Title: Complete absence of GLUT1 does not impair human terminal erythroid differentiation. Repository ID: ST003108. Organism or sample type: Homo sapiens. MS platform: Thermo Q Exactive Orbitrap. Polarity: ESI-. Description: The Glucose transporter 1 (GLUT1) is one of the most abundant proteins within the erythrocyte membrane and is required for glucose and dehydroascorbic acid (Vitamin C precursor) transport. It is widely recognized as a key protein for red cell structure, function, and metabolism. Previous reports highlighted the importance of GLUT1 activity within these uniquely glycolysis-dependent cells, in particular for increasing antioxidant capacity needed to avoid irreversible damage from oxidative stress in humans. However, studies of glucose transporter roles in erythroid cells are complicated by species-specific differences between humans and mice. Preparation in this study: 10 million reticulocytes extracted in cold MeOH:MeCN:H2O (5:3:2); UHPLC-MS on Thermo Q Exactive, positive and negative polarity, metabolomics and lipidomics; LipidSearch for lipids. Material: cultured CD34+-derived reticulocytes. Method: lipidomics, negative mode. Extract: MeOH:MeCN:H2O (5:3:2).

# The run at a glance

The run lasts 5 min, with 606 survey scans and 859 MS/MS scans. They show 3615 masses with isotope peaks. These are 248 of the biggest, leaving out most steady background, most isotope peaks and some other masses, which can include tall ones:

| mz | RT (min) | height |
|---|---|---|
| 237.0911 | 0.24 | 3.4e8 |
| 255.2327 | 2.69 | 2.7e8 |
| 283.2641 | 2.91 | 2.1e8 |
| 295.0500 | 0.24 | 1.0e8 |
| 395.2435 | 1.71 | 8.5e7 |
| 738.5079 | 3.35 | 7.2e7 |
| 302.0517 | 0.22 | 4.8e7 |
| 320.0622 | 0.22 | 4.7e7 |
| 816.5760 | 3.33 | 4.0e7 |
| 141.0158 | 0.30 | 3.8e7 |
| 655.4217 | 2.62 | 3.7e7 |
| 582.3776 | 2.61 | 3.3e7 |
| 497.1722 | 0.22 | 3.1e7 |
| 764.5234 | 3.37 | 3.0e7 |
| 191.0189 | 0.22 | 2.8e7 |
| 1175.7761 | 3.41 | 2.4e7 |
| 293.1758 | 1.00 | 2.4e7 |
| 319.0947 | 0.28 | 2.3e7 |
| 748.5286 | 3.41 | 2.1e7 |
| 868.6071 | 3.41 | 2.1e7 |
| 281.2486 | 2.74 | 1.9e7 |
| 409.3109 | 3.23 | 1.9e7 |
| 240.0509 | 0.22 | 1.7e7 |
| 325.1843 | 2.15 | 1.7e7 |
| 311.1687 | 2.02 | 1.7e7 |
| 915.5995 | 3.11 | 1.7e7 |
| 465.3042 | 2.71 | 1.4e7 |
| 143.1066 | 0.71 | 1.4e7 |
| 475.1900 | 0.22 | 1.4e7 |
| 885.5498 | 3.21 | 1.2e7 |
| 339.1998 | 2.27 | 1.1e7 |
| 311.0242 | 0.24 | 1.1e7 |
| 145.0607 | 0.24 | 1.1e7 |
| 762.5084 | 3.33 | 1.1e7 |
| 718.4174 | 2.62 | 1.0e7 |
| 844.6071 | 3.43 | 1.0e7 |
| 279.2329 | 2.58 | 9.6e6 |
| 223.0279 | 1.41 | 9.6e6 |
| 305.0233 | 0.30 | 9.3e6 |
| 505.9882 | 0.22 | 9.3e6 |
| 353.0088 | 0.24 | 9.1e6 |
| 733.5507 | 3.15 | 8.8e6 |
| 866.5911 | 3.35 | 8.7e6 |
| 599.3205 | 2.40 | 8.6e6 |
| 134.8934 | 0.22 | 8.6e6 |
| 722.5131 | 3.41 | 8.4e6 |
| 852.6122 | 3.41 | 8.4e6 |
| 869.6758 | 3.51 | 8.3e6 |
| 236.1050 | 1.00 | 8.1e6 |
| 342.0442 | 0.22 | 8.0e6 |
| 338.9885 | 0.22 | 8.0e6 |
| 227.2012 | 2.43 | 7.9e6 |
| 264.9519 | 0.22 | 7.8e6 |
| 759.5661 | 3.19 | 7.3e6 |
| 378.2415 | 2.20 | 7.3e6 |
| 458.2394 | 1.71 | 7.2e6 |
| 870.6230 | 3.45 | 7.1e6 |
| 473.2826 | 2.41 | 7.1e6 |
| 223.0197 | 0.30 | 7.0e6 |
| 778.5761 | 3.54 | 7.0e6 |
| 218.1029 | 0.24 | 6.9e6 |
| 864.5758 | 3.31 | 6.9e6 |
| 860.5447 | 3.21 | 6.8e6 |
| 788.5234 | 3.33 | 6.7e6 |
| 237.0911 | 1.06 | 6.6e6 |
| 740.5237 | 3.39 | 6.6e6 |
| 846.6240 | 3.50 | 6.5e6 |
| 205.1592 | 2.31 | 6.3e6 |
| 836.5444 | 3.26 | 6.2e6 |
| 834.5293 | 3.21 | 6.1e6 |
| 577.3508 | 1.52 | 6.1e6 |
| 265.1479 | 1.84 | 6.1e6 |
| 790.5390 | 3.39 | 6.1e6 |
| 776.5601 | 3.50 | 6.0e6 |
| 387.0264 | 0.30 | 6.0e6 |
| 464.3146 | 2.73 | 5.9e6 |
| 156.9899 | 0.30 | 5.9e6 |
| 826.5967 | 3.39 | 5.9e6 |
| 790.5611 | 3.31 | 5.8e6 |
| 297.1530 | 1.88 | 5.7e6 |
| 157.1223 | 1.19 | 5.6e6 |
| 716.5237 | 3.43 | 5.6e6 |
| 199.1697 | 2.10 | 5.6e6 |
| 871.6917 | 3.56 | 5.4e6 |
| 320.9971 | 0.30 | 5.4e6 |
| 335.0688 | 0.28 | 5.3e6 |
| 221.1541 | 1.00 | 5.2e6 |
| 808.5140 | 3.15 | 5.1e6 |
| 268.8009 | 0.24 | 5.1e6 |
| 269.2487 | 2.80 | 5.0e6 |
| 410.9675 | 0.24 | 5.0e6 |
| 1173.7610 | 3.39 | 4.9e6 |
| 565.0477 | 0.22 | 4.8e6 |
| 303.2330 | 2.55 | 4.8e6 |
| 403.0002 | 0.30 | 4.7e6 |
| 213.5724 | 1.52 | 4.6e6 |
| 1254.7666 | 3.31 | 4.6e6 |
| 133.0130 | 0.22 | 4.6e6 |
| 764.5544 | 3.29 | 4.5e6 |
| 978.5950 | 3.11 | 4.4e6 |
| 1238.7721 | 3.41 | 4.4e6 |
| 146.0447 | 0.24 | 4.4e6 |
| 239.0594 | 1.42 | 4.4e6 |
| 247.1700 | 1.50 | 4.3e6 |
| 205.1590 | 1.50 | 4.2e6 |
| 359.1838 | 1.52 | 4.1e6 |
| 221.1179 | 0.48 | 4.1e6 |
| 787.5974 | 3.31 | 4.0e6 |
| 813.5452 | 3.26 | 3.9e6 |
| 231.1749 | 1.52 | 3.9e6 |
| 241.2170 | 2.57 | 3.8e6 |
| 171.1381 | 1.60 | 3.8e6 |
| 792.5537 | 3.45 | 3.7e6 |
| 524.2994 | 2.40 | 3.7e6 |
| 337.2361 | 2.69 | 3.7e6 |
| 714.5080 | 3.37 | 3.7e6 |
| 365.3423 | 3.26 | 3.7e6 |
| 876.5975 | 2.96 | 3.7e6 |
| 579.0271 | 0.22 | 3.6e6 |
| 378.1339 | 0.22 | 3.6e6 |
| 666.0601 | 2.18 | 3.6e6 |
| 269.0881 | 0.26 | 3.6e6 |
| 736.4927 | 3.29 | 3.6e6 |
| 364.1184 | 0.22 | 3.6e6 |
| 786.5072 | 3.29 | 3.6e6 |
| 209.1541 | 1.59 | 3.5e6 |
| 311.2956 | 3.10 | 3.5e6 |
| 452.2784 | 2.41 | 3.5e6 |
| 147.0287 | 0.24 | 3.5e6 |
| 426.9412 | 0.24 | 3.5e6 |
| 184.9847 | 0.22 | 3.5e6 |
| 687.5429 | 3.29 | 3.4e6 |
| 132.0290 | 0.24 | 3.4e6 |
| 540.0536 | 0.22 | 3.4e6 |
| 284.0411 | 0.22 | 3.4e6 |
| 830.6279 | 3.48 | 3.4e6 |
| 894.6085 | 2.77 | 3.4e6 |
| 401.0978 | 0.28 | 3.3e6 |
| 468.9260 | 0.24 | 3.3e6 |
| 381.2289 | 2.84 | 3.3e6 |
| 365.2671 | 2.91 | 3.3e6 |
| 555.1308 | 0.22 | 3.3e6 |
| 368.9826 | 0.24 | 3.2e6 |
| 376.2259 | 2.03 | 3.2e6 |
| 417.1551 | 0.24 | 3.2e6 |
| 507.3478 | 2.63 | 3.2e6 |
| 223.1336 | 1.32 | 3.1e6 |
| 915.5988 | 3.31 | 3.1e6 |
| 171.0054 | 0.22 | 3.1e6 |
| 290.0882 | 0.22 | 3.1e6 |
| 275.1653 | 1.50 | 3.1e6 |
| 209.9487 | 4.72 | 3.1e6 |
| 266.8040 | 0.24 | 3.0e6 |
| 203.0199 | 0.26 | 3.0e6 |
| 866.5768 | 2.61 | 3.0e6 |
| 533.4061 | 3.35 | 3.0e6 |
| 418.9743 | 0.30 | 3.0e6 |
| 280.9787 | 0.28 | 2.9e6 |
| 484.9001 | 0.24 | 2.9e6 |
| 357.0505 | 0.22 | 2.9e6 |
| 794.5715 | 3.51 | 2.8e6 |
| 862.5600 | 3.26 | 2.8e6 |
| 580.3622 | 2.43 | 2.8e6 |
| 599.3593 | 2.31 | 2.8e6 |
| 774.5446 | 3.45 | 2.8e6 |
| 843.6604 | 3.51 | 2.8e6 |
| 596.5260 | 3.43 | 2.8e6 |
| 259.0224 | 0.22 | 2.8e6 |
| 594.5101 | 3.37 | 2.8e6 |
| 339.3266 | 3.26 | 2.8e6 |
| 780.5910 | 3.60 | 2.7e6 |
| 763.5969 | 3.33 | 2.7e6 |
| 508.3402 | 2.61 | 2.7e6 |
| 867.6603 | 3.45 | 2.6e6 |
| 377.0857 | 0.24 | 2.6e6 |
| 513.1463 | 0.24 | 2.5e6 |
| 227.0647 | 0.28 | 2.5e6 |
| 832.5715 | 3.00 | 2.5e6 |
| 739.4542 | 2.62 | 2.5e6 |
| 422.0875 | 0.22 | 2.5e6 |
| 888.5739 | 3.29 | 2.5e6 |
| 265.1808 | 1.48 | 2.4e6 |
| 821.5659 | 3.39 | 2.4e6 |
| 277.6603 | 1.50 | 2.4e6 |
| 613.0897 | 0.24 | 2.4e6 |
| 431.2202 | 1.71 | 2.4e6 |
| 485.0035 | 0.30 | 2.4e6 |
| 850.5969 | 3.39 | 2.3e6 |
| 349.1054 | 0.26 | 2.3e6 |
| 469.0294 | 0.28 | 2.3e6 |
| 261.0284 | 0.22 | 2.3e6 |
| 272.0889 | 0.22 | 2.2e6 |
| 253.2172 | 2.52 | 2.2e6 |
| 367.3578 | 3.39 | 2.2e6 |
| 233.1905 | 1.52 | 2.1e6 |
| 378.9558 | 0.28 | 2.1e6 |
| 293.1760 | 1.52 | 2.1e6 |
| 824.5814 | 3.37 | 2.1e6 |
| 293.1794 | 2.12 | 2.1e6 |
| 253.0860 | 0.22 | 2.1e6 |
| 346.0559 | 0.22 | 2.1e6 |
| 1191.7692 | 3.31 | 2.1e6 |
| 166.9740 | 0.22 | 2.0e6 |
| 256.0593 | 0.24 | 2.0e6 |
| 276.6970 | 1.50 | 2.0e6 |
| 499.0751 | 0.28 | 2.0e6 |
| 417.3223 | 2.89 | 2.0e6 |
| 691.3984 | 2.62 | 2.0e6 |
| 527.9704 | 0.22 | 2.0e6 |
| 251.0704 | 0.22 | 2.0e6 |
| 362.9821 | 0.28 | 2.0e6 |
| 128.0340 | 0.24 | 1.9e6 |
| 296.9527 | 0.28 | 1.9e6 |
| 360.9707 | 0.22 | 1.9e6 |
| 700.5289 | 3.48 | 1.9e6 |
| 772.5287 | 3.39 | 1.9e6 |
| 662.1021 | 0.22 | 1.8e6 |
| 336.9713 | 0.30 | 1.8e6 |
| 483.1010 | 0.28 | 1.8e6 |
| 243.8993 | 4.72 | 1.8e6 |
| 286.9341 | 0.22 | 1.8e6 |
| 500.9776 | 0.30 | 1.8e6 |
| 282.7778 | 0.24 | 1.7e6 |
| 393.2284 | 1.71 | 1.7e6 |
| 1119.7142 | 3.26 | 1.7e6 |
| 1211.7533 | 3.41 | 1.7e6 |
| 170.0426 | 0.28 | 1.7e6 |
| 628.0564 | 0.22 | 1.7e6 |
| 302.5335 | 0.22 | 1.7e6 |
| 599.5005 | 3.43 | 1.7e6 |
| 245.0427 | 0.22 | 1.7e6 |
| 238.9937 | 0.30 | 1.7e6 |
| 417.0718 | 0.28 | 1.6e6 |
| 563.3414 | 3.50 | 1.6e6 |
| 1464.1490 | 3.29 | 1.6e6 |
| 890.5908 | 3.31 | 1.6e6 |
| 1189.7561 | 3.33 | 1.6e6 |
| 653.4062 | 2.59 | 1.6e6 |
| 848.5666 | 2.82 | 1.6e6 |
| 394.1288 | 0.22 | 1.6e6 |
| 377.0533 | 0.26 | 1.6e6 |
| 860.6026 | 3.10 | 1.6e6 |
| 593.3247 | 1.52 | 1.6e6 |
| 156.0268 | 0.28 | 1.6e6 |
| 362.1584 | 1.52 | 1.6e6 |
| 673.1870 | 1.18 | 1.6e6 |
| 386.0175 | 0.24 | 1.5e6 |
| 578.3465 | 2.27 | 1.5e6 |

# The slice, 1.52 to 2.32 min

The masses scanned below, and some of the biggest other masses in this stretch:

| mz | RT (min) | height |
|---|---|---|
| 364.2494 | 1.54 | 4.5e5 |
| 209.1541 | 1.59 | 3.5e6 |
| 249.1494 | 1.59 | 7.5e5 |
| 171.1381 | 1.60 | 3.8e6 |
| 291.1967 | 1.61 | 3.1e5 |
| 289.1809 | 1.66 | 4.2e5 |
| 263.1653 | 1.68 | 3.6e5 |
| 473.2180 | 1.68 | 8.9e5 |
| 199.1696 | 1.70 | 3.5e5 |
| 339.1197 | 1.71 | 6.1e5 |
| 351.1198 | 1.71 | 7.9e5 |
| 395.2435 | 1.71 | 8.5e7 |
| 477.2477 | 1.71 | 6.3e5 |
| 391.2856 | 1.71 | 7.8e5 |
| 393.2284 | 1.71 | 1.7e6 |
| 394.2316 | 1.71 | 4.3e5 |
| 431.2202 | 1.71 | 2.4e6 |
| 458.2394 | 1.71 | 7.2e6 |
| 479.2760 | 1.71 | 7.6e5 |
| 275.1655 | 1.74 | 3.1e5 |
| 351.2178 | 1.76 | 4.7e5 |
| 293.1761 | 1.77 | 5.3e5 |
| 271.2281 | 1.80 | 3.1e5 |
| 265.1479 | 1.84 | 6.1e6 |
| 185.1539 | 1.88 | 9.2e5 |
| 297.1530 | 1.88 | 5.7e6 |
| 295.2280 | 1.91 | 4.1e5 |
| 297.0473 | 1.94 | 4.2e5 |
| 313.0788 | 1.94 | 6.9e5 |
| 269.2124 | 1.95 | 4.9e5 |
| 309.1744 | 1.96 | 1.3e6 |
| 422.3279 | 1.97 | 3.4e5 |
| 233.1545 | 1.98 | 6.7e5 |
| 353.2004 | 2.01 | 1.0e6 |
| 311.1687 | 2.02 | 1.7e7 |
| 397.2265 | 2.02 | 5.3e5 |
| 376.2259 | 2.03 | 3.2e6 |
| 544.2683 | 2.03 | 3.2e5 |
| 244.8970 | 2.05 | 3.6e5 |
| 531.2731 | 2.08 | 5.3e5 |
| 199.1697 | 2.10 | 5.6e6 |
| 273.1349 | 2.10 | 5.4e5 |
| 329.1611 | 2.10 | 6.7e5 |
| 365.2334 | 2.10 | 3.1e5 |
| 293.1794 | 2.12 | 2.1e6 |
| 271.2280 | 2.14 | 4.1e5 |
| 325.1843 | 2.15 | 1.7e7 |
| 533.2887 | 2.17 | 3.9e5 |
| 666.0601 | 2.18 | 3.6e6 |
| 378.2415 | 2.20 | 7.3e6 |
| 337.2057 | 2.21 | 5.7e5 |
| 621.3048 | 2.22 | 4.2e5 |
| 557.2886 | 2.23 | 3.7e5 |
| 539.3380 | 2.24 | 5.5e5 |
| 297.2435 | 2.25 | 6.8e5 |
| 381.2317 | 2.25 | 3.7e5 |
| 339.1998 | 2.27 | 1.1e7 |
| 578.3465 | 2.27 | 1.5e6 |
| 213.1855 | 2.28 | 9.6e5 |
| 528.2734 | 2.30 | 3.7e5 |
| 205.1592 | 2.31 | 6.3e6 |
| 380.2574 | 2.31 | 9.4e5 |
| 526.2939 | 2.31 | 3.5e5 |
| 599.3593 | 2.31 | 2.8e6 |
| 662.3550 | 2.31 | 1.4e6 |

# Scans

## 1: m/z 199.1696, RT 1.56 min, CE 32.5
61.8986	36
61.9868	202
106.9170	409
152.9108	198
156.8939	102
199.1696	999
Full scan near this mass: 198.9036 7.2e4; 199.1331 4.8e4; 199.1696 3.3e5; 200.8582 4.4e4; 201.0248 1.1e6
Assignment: Best ion formula, uncertain: C12H23O2-.

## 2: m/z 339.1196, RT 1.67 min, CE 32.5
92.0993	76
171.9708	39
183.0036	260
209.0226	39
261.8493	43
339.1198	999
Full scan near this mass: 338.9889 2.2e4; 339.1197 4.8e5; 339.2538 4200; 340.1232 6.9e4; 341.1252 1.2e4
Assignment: Best ion formula, uncertain: C15H19N2O7-. This scan alone may not settle the call. (p = 0.82).
Chance of each structure for C15H20N2O7 [M-H]-:
- (2,4-dinitrophenyl) octyl carbonate, CCCCCCCCOC(=O)Oc1ccc([N+](=O)[O-])cc1[N+](=O)[O-] 16%
- octyl 4-hydroxy-3,5-dinitrobenzoate, CCCCCCCCOC(=O)c1cc([N+](=O)[O-])c(O)c([N+](=O)[O-])c1 3%
- not listed 81%

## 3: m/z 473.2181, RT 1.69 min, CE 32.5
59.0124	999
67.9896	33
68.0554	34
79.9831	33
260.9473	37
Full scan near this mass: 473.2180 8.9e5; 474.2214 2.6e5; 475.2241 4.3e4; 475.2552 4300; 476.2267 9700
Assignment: Best ion formula, uncertain: C26H33O8-.

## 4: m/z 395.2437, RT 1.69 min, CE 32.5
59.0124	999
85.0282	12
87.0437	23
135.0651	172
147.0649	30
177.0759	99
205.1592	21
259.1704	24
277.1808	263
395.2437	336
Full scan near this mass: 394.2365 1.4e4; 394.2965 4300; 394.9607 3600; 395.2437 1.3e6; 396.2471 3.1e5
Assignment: Ion C22H35O6-, likely [M-H]- of C22H36O6; structure open.

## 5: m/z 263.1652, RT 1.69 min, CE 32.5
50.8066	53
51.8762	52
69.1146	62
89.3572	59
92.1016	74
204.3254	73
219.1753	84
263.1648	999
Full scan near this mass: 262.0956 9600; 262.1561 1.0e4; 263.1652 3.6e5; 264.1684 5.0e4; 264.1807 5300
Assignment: Ion C16H23O3-, likely [M-H]- of C16H24O3; structure open.

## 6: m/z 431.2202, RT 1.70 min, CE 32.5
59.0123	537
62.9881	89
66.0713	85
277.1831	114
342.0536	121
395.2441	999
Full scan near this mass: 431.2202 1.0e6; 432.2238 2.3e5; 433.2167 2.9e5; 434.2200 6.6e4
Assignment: Appears at about the same time as scan 4, and the two masses fit one molecule, C22H36O6, as [M-H]- there and [M+Cl]- here. Tentatively CC(C)(C)c1cc(CCC(=O)OCC(CO)(CO)CO)cc(C(C)(C)C)c1O (C22H36O6, [M+Cl]-). This ion alone may not settle the call. (p = 0.68).
Fragment ions:
- m/z 395.2441 C22H35O6- (HCl lost)

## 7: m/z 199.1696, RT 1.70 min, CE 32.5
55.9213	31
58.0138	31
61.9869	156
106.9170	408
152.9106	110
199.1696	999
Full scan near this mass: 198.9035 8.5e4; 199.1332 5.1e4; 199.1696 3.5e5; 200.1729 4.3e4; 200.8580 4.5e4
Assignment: Best ion formula, uncertain: C12H23O2-.

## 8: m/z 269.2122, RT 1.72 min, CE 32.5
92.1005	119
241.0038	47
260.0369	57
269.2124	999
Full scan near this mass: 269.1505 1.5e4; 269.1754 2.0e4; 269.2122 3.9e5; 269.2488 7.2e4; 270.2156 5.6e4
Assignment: Best ion formula, uncertain: C16H29O3-.

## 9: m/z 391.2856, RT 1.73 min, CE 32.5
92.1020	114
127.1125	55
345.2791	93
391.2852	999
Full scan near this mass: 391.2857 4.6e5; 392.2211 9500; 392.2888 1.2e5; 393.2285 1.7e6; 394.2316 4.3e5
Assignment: Composition C24H39O4-; not identified further. (p = 0.93).
Fragment ions:
- m/z 391.2852 C24H39O4- (precursor)
- m/z 345.2791 C23H37O2- (CH2O2 lost)
- m/z 127.1125 C8H15O-

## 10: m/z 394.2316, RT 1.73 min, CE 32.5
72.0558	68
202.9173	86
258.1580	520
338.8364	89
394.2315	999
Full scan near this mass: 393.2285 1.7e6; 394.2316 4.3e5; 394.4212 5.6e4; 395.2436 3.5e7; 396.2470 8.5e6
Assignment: Best ion formula, uncertain: C22H33O6-. The selected precursor is its M+1 isotope peak.

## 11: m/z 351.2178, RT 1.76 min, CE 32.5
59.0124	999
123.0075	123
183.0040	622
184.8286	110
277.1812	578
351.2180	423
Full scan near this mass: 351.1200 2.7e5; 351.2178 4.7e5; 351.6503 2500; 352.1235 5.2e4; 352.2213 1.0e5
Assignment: Best ion formula, uncertain: C20H31O5-.

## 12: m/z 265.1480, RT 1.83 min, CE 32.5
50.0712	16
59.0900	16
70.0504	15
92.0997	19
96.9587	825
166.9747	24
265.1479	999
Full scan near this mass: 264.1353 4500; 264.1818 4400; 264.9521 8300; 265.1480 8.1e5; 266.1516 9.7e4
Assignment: Ion C12H25O4S-, likely [M-H]- of C12H26O4S; structure open.

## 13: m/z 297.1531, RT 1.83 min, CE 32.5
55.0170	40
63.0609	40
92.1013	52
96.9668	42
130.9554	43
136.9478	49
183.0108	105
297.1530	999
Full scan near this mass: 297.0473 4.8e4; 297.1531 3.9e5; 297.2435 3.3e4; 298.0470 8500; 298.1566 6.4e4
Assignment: Best ion formula, uncertain: C16H25O3S-. This scan alone may not settle the call.

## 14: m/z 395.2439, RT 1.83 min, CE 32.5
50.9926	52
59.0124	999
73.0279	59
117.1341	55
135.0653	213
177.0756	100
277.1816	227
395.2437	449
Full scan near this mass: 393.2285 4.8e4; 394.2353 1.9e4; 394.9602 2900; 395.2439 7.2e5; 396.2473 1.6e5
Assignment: Comes out with scan 6, and the two masses fit one molecule, C22H36O6, as [M+Cl]- there and [M-H]- here. The ion is then C22H35O6-.

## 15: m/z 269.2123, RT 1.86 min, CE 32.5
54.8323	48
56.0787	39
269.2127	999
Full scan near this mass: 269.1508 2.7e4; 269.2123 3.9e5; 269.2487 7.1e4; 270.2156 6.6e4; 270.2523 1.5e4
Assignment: Best ion formula, uncertain: C16H29O3-. This scan alone may not settle the call.

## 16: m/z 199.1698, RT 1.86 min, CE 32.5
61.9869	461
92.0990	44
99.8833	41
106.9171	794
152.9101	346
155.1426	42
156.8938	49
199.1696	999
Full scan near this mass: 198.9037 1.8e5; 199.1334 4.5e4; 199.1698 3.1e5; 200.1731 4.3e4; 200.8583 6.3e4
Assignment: Best ion formula, uncertain: C12H23O2-. Much of the strong signal is not assigned to this ion.

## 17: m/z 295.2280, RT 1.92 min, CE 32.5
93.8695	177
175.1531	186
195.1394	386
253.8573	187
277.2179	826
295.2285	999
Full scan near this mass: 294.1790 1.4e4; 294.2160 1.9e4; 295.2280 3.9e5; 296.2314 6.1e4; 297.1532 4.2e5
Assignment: Composition C18H31O3-; not identified further.

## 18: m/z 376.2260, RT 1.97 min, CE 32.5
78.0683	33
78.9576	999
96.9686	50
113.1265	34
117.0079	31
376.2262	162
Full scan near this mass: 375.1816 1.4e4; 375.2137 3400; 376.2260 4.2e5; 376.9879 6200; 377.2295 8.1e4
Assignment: Best ion formula, uncertain: C18H35NO5P-.

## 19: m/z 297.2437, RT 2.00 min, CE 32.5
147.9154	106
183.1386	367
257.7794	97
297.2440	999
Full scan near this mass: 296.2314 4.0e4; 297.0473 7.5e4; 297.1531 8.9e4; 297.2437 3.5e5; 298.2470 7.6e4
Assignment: Tentatively the lipid FA 18:1;O (C18H34O3, [M-H]-). (p = 0.58).
Fragment ions:
- m/z 297.2440 C18H33O3- (precursor)
- m/z 183.1386 C11H19O2-

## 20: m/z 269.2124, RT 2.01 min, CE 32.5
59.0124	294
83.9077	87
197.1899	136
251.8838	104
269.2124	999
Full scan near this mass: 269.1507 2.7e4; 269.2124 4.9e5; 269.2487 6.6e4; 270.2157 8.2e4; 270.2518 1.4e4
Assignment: Composition C16H29O3-; not identified further.

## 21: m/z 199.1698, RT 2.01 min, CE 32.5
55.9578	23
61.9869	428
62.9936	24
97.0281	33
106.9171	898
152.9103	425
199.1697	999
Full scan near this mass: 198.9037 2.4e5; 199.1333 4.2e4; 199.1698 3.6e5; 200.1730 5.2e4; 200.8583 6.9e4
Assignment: Best ion formula, uncertain: C12H23O2-. Much of the strong signal is not assigned to this ion.

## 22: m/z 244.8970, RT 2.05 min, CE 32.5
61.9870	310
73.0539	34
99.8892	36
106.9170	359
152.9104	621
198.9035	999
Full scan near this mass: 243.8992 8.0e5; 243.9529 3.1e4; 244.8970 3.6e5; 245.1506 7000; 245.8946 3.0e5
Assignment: Likely inorganic or metal-containing ion. (p = 0.80)

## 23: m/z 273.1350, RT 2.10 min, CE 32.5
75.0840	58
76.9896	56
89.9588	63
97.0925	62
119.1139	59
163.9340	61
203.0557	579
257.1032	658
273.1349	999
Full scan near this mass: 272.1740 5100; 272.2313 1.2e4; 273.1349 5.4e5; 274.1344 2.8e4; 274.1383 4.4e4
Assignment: Tentative formulas, best first: C13H21O6- 0.57. The first would be C13H22O6 as [M-H]-. If C13H21O6-: fragments: 257.1032 C12H17O6-, 203.0557 C8H11O6-.

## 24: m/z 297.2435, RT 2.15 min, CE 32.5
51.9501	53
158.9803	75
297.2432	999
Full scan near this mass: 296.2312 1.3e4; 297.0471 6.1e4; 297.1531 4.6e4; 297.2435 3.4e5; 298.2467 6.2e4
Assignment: Composition C18H33O3-; not identified further. This scan alone may not settle the call.

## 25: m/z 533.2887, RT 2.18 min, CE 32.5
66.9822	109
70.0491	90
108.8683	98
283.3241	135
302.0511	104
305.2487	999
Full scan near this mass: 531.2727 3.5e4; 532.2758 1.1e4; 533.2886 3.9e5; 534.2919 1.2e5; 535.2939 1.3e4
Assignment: Tentatively the lipid LPG 20:3 (C26H47O9P, [M-H]-). (p = 0.59).
Fragment ions:
- m/z 305.2487 C20H33O2-

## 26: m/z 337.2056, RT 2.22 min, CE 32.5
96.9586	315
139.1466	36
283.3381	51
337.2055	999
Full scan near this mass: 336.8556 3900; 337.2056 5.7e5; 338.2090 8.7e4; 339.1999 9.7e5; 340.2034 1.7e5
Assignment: Composition C16H33O5S-; not identified further. This scan alone may not settle the call.

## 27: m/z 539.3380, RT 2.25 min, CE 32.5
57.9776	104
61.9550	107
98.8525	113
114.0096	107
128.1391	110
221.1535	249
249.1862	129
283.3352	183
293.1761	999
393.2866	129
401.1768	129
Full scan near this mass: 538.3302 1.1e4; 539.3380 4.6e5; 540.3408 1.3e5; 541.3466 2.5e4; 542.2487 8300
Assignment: Best ion formula, uncertain: C33H47O6-. This ion alone may not settle the call.

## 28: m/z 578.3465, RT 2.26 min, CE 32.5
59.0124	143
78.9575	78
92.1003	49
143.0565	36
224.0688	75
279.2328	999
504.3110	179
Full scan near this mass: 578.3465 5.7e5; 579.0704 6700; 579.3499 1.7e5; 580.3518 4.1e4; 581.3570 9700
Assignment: Tentatively the lipid LPC 18:2 (C26H50NO7P, [M+CH3COO]-). This scan alone may not settle the call. (p = 0.63).
Fragment ions:
- m/z 279.2328 C18H31O2-
- m/z 224.0688 C7H15NO5P-

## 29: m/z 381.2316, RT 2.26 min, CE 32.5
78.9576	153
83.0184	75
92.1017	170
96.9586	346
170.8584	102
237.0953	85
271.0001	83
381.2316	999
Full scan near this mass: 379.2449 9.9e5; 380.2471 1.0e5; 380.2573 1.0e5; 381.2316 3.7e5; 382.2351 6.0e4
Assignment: Best ion formula, uncertain: C18H37O6S-. This scan alone may not settle the call.

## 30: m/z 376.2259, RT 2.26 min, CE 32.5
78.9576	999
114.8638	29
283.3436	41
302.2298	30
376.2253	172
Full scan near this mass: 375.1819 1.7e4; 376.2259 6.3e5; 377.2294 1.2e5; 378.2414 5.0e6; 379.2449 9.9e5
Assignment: Composition C18H35NO5P-; not identified further. This scan alone may not settle the call.

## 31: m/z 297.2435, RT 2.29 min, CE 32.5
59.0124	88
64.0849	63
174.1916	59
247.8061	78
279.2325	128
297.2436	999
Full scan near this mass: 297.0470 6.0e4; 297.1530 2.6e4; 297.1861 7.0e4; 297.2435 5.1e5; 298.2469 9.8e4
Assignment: Composition C18H33O3-; not identified further.

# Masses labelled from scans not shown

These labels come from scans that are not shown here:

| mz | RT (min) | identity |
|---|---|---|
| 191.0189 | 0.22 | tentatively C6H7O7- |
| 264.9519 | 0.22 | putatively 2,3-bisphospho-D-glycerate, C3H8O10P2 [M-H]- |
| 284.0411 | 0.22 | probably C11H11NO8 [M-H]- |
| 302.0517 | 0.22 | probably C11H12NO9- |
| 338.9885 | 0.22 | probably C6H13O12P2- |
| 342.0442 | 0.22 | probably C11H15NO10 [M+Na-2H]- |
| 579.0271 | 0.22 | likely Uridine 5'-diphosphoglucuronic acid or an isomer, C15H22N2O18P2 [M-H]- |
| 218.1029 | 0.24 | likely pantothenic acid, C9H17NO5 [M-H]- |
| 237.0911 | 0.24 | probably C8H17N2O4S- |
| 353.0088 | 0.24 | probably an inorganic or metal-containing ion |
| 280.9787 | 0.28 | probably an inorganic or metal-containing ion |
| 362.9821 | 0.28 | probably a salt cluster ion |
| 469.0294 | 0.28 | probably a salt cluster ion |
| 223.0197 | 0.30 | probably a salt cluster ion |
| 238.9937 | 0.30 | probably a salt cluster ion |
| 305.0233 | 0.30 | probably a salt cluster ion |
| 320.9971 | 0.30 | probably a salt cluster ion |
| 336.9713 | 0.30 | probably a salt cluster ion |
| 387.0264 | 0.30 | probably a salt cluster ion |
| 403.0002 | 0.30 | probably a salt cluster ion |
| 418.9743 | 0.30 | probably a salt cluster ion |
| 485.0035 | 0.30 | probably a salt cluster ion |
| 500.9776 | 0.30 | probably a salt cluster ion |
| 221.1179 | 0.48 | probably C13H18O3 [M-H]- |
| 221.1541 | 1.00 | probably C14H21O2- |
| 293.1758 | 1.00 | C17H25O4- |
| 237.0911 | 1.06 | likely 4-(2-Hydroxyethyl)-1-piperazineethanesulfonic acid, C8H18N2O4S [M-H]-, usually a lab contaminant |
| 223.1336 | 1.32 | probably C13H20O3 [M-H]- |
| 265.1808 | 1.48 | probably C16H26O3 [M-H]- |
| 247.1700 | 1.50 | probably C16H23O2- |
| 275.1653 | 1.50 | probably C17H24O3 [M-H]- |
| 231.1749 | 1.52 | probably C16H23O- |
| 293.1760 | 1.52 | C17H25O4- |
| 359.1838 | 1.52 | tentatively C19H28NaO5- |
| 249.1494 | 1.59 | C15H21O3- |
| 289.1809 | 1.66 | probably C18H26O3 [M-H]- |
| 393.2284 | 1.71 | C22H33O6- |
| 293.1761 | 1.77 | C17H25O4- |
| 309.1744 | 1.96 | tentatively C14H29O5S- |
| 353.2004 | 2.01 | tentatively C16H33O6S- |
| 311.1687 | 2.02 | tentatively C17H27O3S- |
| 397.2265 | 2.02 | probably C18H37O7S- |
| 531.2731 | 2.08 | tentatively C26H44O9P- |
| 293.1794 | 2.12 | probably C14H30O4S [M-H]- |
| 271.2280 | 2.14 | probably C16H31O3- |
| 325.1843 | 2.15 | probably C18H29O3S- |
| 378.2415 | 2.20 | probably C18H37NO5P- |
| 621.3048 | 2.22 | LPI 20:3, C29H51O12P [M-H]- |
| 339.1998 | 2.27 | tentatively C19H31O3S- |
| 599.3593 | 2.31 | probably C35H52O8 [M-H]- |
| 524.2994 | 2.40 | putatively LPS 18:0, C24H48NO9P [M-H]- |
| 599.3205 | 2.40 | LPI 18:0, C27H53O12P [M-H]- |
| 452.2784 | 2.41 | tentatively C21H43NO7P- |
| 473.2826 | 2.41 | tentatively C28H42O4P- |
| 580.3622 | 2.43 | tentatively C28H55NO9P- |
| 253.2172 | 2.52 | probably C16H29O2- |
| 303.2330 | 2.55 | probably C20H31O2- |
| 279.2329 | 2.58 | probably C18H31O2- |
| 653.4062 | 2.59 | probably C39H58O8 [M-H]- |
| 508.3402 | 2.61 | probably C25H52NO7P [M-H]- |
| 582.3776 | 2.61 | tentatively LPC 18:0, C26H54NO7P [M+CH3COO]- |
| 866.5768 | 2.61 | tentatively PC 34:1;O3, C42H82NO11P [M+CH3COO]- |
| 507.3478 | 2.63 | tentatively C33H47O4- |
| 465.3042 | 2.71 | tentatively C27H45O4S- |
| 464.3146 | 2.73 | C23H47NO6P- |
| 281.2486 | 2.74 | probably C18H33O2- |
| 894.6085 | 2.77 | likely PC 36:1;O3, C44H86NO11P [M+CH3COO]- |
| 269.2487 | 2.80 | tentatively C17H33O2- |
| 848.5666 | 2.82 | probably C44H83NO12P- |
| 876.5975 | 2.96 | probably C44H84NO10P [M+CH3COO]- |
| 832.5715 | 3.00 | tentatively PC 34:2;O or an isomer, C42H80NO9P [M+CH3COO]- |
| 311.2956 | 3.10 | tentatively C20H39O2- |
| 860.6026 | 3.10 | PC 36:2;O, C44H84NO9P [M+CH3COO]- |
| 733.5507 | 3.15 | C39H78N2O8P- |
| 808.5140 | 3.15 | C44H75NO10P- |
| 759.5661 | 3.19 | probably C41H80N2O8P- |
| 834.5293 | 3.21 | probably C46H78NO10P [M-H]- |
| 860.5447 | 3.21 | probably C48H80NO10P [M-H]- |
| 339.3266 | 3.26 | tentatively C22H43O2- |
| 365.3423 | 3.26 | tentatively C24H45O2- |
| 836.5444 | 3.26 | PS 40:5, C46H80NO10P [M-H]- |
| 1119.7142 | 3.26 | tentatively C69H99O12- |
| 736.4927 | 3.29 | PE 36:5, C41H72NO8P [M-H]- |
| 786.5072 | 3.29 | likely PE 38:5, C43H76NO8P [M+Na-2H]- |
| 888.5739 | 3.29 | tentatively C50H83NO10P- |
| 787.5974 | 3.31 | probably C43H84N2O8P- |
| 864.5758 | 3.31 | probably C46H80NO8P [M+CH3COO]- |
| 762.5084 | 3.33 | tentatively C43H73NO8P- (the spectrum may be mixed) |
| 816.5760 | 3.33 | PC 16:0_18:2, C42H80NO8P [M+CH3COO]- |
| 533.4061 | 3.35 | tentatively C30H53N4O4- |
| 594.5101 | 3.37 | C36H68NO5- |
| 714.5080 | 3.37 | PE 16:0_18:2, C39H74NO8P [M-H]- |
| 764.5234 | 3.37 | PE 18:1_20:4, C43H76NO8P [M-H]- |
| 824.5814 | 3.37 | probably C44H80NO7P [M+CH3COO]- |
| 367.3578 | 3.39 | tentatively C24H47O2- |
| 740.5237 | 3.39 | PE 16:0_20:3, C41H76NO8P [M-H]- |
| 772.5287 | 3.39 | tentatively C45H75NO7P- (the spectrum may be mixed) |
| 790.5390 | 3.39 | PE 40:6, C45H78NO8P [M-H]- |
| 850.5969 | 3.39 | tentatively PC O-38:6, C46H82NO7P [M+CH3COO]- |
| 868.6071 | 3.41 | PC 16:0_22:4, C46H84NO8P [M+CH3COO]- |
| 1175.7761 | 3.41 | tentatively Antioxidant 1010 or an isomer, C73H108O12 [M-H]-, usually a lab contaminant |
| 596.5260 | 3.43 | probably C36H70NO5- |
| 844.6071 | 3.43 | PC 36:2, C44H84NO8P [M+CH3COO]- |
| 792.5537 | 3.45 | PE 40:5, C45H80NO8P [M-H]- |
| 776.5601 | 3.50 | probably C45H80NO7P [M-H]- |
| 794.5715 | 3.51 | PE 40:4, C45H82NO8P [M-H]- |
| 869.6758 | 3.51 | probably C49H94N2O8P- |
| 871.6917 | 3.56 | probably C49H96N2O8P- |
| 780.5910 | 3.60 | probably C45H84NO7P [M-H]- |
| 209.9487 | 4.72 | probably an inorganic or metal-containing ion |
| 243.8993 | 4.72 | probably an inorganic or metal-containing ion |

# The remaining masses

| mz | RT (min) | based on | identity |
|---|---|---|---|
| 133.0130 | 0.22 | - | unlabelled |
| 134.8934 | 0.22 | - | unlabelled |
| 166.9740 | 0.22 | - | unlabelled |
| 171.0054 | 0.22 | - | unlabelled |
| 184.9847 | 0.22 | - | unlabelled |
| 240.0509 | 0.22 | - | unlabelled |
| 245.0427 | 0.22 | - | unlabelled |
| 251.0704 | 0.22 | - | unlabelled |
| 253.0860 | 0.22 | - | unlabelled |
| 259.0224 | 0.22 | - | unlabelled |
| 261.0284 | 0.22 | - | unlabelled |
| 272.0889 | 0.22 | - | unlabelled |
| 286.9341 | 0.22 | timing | probably [M+Na-2H]- of the molecule that gives 264.9519 (putatively 2,3-bisphospho-D-glycerate) |
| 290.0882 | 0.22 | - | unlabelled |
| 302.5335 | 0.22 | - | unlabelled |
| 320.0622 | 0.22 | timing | probably [M-H]- of the molecule that gives 342.0442 (C11H15NO10) |
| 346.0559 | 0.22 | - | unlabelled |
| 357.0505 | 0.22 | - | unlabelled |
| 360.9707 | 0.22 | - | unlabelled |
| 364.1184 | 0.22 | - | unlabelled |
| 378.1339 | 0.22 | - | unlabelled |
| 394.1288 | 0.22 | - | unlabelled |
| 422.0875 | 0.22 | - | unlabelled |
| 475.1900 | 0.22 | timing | probably [2M-H]- of the molecule that gives 237.0911 (C8H18N2O4S) |
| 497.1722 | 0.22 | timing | probably [2M+Na-2H]- of the molecule that gives 237.0911 (C8H18N2O4S) |
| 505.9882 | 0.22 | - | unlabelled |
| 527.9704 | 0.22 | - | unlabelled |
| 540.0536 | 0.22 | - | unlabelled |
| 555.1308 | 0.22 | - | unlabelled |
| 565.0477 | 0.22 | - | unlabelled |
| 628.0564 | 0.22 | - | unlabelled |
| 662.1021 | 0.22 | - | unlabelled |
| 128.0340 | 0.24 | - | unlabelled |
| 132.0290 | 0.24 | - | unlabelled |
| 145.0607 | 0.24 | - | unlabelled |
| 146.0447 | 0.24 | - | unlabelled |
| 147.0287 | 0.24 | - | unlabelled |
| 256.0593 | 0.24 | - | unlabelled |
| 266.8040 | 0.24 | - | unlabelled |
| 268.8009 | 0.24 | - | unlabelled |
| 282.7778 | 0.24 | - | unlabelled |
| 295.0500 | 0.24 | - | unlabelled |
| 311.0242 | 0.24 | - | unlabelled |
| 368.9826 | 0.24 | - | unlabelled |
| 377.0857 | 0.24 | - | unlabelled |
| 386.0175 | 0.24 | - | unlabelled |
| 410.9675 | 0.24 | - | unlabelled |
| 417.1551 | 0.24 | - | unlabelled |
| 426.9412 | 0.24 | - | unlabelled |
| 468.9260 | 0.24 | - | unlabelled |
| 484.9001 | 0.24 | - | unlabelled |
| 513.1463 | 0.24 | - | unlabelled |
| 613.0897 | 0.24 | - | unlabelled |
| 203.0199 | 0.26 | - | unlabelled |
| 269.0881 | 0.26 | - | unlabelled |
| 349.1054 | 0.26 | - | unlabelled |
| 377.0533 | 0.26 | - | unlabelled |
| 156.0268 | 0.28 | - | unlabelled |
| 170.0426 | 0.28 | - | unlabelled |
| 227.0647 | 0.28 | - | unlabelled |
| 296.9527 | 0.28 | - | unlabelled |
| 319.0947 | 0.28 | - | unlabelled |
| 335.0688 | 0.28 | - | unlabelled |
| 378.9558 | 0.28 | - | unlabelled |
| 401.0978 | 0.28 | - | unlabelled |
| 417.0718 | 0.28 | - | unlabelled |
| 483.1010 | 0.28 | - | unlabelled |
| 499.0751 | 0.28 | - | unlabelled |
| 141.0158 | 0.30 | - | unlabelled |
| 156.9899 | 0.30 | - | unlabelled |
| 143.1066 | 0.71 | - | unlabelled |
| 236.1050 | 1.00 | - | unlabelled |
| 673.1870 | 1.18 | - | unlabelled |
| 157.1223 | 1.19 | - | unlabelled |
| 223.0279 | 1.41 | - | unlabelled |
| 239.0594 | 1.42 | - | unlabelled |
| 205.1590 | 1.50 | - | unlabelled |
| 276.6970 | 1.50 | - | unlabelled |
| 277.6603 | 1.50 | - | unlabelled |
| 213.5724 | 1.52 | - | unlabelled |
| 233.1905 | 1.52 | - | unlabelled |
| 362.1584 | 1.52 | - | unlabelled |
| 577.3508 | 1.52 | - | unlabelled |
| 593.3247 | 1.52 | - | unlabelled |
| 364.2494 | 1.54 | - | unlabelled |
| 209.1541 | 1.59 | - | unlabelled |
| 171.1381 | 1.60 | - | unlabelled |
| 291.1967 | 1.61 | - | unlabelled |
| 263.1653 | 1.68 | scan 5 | probably C16H24O3 [M-H]- |
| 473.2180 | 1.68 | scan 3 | tentatively C26H33O8- |
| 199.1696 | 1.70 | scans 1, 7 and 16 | tentatively C12H23O2- |
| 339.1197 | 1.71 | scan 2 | tentatively C15H19N2O7- |
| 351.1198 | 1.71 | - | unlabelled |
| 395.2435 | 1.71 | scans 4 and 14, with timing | probably [M-H]- of the molecule that gives 431.2202 (C22H36O6), usually a lab contaminant |
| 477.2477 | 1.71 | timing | probably [M-H+CH3COONa]- of the molecule that gives 431.2202 (C22H36O6), usually a lab contaminant |
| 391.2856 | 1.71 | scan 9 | C24H39O4- |
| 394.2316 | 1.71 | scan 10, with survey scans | probably an isotope peak of 393.2284 |
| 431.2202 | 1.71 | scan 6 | tentatively CC(C)(C)c1cc(CCC(=O)OCC(CO)(CO)CO)cc(C(C)(C)C)c1O, C22H36O6 [M+Cl]-, usually a lab contaminant |
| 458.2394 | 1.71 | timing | probably [M+NO3]- of the molecule that gives 431.2202 (C22H36O6), usually a lab contaminant |
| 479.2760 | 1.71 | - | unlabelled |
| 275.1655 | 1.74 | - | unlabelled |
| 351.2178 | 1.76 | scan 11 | tentatively C20H31O5- |
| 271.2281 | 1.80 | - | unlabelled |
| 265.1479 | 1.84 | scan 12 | probably C12H26O4S [M-H]- |
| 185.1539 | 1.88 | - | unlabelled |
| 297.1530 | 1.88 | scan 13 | tentatively C16H25O3S- |
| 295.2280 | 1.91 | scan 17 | probably C18H31O3- |
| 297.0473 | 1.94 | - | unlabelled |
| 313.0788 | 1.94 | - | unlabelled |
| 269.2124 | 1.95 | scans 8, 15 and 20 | tentatively C16H29O3- |
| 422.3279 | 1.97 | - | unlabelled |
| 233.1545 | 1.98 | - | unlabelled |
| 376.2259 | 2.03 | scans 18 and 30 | tentatively C18H35NO5P- |
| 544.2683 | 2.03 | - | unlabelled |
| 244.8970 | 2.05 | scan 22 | probably an inorganic or metal-containing ion |
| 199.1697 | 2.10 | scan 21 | tentatively C12H23O2- (the spectrum may be mixed) |
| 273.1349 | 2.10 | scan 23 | unlabelled |
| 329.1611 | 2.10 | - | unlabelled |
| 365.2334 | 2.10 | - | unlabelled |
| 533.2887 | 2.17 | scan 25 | tentatively LPG 20:3, C26H47O9P [M-H]- |
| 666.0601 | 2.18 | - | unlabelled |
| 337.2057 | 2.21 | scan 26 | probably C16H33O5S- |
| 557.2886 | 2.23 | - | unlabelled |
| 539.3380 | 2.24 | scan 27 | tentatively C33H47O6- |
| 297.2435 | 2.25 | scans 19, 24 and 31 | tentatively FA 18:1;O, C18H34O3 [M-H]- |
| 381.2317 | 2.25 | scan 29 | tentatively C18H37O6S- |
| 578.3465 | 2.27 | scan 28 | tentatively LPC 18:2, C26H50NO7P [M+CH3COO]- |
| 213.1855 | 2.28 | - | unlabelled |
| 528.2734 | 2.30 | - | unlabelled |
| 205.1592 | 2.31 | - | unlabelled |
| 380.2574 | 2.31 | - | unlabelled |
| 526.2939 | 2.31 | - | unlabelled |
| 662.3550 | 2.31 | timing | probably [M+NO3]- of the molecule that gives 599.3593 (C35H52O8) |
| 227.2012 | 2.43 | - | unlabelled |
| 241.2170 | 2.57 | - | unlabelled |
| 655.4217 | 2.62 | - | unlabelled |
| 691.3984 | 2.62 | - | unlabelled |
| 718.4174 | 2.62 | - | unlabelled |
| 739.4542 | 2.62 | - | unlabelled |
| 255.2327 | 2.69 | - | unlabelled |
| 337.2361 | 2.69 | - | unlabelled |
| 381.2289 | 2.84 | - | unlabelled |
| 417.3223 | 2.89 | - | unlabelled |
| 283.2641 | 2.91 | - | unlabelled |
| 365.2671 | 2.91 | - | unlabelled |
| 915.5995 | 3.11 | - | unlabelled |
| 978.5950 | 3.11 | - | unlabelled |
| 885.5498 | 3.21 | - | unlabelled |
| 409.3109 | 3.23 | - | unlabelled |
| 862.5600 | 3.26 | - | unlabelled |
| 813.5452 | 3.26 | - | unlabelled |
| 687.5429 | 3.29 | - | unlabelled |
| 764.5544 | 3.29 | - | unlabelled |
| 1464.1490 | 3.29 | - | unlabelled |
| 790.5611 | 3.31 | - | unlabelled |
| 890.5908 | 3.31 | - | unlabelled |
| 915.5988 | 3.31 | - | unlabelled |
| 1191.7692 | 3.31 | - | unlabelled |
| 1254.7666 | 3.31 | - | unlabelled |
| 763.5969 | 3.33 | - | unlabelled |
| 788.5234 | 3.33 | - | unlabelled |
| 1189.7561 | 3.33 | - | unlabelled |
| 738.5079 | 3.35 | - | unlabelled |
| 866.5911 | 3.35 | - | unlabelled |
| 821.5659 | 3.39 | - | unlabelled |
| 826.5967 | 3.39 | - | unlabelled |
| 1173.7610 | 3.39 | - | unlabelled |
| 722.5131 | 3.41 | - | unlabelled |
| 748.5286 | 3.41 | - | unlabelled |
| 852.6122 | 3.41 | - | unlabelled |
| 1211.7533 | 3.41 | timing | probably [M+Cl]- of the molecule that gives 1175.7761 (tentatively Antioxidant 1010 or an isomer), usually a lab contaminant |
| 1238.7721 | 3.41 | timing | probably [M+NO3]- of the molecule that gives 1175.7761 (tentatively Antioxidant 1010 or an isomer), usually a lab contaminant |
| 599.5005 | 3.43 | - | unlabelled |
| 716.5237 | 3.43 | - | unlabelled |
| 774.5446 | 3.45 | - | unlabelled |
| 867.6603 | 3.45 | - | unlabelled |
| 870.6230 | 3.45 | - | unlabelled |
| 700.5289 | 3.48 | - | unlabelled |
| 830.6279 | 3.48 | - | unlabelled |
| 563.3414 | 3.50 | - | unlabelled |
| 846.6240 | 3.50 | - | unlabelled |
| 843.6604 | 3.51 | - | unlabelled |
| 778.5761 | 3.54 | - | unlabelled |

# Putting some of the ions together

- At 0.22 min, 2 masses probably come from one molecule, putatively 2,3-bisphospho-D-glycerate (C3H8O10P2): 264.9519 [M-H]- and 286.9341 [M+Na-2H]-.
- At 0.22 min, 2 masses probably come from one molecule, C11H15NO10: 342.0442 [M+Na-2H]- and 320.0622 [M-H]-.
- At 0.24 min, 3 masses probably come from one molecule, C8H18N2O4S: 237.0911 [M-H]-, 475.1900 [2M-H]- and 497.1722 [2M+Na-2H]-.
- At 1.71 min, 4 masses probably come from one molecule, tentatively CC(C)(C)c1cc(CCC(=O)OCC(CO)(CO)CO)cc(C(C)(C)C)c1O (C22H36O6), usually a lab contaminant: 431.2202 [M+Cl]-, 395.2435 [M-H]-, 458.2394 [M+NO3]- and 477.2477 [M-H+CH3COONa]-.
- At 2.31 min, 2 masses probably come from one molecule, C35H52O8: 599.3593 [M-H]- and 662.3550 [M+NO3]-.
- At 3.41 min, 3 masses probably come from one molecule, tentatively Antioxidant 1010 or an isomer (C73H108O12), usually a lab contaminant: 1175.7761 [M-H]-, 1211.7533 [M+Cl]- and 1238.7721 [M+NO3]-.